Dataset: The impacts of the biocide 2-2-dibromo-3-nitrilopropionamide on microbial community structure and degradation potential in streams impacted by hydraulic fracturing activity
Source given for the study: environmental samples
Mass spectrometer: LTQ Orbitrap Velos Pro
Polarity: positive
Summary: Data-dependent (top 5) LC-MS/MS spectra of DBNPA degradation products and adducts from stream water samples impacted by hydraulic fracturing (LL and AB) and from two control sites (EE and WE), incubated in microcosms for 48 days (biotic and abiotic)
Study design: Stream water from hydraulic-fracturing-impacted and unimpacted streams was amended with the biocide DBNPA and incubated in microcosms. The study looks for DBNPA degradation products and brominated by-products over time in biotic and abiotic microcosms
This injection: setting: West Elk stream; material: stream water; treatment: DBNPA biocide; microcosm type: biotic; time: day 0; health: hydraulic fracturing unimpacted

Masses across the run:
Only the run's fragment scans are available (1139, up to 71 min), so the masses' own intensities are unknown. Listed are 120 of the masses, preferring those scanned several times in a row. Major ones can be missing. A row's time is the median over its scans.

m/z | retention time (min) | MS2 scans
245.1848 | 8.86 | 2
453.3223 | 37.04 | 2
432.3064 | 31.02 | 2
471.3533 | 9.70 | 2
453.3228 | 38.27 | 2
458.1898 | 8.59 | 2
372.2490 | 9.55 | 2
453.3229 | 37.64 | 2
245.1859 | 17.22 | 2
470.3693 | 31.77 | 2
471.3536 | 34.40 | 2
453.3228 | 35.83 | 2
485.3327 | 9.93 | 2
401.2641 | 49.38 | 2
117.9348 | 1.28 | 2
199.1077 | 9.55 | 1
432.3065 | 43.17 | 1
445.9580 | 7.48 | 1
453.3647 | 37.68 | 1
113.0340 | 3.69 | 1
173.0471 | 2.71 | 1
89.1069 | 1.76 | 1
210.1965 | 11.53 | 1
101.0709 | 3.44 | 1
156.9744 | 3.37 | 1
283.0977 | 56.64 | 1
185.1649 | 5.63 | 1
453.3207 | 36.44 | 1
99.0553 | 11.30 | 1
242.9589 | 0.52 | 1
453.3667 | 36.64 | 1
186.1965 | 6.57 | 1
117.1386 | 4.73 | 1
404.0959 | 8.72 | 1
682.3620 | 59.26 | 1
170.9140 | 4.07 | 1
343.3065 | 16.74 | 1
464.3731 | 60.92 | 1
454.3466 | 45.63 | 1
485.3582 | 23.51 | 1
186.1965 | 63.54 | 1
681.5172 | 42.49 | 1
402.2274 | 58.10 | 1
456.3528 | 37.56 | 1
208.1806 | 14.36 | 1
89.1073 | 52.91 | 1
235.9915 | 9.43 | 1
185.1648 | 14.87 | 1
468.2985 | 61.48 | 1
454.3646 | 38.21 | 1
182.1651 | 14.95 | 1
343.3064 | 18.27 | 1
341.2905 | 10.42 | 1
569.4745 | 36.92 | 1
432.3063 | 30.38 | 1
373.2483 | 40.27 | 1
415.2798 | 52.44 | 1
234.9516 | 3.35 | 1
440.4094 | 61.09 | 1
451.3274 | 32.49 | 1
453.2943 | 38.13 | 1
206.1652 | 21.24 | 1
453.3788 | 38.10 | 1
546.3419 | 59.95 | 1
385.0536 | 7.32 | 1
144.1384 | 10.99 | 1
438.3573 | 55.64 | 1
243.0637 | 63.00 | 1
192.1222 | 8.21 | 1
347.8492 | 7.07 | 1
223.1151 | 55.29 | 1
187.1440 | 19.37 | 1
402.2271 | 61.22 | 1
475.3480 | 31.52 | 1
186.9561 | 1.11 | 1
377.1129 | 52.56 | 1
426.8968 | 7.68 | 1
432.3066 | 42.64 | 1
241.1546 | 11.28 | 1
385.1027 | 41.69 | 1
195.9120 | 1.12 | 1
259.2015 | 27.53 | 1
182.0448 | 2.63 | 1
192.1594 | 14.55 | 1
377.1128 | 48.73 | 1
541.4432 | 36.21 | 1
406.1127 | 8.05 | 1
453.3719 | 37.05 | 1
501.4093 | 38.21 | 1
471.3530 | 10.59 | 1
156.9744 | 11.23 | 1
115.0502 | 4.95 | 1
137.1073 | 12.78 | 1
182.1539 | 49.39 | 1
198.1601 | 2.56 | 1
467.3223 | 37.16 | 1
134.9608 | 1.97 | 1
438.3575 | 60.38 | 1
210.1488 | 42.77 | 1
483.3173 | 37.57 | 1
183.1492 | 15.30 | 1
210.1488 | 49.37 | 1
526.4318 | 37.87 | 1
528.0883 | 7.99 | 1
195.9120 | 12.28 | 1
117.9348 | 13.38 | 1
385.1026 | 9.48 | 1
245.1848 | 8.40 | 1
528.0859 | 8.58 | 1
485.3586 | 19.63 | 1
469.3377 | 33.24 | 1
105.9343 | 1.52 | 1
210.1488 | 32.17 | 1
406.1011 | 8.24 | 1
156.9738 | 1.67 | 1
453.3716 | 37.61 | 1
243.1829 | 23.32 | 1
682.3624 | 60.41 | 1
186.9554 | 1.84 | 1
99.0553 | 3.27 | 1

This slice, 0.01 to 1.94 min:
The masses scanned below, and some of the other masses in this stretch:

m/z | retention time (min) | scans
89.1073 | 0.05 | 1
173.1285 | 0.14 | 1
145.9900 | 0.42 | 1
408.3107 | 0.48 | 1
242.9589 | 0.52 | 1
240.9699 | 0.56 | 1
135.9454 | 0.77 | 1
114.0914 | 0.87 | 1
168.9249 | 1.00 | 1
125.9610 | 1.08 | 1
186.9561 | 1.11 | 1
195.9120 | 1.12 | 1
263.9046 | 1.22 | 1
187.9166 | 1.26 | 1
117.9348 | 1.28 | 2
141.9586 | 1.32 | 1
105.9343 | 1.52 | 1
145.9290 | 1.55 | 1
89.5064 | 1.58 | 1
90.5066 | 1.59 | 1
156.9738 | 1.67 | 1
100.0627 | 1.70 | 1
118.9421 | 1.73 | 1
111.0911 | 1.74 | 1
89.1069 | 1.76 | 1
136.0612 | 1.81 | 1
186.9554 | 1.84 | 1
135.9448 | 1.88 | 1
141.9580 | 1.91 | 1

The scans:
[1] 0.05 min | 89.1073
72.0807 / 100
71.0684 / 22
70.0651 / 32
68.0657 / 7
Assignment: Ion C4H13N2+, likely [M+H]+ of C4H12N2; structure open. Class: Organonitrogen compounds.
Fragment ions: 72.0807 = C4H10N+ (NH3 lost)

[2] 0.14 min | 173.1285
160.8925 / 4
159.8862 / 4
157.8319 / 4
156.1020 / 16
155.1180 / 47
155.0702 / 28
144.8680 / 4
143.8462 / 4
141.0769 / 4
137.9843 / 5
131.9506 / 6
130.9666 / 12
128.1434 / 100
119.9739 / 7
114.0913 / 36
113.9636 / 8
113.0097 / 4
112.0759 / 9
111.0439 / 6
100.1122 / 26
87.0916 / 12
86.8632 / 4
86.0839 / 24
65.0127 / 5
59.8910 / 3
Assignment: Ion C8H17N2O2+, likely [M+H]+ of C8H16N2O2; structure open.
Fragment ions: 65.0127 = C3HN2+; 87.0916 = C4H11N2+ (C4H6O2 lost); 100.1122 = C6H14N+ (C2H3NO2 lost); 112.0759 = C6H10NO+ (C2H7NO lost); 114.0913 = C6H12NO+ (C2H5NO lost); 155.1180 = C8H15N2O+ (H2O lost); 156.1020 = C8H14NO2+ (NH3 lost)

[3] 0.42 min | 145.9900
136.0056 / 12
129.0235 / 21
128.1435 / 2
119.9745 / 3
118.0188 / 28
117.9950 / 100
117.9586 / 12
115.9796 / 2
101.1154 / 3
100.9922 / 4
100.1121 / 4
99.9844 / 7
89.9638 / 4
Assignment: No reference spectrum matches. Formula candidates: C4H4NO3S+ 0.84. The first would be C4H3NO3S as [M+H]+. Assuming C4H4NO3S+: peaks explained: 117.9950 C3H4NO2S+, 117.9586 C2NO3S+, 99.9844 C3H2NOS+. Mass differences fit CO to 117.9950, C2H4 to 117.9586.

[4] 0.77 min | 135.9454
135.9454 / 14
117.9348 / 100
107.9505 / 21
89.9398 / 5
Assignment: Likely inorganic or metal-containing ion.

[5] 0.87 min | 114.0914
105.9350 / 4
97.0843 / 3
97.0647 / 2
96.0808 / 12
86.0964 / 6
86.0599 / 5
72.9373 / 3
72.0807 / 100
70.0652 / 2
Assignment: Composition C6H12NO+; not identified further.
Fragment ions: 72.0807 = C4H10N+ (C2H2O lost); 86.0599 = C4H8NO+ (C2H4 lost); 86.0964 = C5H12N+ (CO lost); 96.0808 = C6H10N+ (H2O lost)

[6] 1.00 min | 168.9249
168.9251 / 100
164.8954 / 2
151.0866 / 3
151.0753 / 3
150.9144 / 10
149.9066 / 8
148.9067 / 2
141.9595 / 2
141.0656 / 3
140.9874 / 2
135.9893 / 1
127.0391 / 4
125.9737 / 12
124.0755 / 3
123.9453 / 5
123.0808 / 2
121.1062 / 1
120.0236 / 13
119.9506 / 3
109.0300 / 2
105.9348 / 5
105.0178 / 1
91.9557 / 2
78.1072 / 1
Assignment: Likely inorganic or metal-containing ion.

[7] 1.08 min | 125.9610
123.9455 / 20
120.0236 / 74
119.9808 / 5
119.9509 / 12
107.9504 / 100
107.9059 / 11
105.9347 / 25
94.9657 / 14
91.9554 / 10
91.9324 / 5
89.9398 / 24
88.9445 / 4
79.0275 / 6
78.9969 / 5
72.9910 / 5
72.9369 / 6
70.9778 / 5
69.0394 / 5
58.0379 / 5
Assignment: Likely inorganic or metal-containing ion.

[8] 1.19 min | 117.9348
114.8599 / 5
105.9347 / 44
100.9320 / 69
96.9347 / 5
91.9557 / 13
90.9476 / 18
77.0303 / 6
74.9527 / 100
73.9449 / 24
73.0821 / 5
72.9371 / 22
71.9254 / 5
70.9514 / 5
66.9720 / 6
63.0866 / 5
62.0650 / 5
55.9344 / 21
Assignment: Likely inorganic or metal-containing ion.

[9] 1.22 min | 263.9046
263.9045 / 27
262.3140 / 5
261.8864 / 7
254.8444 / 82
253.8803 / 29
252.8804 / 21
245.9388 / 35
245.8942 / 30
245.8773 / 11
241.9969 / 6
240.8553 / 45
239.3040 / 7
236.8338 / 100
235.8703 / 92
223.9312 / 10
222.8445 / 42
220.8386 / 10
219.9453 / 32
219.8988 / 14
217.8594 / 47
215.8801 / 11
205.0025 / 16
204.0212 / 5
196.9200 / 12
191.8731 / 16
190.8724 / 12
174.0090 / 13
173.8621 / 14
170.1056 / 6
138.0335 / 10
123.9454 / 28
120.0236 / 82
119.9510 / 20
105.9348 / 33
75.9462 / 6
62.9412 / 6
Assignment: Likely inorganic or metal-containing ion.

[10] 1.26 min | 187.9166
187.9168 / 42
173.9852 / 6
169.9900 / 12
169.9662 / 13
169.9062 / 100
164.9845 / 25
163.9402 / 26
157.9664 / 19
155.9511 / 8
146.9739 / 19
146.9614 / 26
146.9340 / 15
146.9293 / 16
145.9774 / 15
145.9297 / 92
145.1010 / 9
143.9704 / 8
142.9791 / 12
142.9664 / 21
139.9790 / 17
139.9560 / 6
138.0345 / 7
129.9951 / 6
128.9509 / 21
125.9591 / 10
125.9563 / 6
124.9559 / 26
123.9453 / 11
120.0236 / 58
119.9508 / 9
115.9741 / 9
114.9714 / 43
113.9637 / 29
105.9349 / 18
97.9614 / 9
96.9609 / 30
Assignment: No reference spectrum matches. No formula scored well. Mass differences fit H2O to 169.9062.

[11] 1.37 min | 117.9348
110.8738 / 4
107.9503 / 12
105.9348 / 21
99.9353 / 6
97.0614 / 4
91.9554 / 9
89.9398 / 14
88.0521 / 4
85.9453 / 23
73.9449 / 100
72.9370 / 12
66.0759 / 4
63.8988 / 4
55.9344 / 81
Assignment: Likely inorganic or metal-containing ion.

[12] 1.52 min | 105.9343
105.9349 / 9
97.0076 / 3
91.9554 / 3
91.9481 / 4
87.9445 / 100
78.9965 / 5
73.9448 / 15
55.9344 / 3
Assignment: Likely inorganic or metal-containing ion.

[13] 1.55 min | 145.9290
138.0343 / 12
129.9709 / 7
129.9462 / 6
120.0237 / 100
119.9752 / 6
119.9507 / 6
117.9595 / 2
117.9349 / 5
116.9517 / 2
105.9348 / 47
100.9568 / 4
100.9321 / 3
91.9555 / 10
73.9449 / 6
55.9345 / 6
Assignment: Likely inorganic or metal-containing ion.

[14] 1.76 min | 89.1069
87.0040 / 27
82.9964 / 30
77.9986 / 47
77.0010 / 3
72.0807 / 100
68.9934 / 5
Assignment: Ion C4H13N2+, likely [M+H]+ of C4H12N2; structure open. Some main peaks are unassigned, so the spectrum may be mixed.

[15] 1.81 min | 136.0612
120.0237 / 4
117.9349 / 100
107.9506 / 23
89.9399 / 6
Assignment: Best ion formula, uncertain: C5H6N5+. Some main peaks are unassigned, so the spectrum may be mixed.

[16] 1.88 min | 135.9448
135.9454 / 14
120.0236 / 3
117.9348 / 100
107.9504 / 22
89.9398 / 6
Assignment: Likely inorganic or metal-containing ion.

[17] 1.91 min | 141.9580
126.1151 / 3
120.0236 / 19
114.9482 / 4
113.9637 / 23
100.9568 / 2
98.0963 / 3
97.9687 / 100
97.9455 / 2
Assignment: Likely inorganic or metal-containing ion.

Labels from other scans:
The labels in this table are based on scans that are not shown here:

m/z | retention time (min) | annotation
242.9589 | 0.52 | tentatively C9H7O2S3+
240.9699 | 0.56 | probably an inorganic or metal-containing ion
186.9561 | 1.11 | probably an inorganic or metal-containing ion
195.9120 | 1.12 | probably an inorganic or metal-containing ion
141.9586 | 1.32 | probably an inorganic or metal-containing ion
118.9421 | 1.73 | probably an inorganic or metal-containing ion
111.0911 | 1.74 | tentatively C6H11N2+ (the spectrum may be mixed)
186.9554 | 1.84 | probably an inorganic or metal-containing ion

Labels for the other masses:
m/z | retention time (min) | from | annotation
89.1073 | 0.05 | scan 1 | probably C4H12N2 [M+H]+
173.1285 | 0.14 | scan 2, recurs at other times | probably C8H16N2O2 [M+H]+ (perhaps background, or a peak's tail)
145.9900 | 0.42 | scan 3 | unknown
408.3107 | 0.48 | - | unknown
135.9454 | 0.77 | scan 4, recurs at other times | probably an inorganic or metal-containing ion (perhaps background, or a peak's tail)
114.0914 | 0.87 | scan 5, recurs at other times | C6H12NO+ (perhaps background, or a peak's tail)
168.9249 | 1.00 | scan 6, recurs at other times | probably an inorganic or metal-containing ion (perhaps background, or a peak's tail)
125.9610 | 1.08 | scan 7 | probably an inorganic or metal-containing ion
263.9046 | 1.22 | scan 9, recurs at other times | probably an inorganic or metal-containing ion (perhaps background, or a peak's tail)
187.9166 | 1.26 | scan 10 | unknown
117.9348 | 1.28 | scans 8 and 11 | probably an inorganic or metal-containing ion
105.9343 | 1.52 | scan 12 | probably an inorganic or metal-containing ion
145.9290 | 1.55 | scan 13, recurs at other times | probably an inorganic or metal-containing ion (perhaps background, or a peak's tail)
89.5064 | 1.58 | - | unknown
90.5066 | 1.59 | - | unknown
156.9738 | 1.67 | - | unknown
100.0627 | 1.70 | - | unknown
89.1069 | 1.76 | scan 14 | probably C4H12N2 [M+H]+ (the spectrum may be mixed)
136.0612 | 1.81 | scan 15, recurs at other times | tentatively C5H6N5+ (the spectrum may be mixed) (perhaps background, or a peak's tail)
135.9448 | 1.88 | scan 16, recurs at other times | probably an inorganic or metal-containing ion (perhaps background, or a peak's tail)
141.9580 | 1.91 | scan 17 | probably an inorganic or metal-containing ion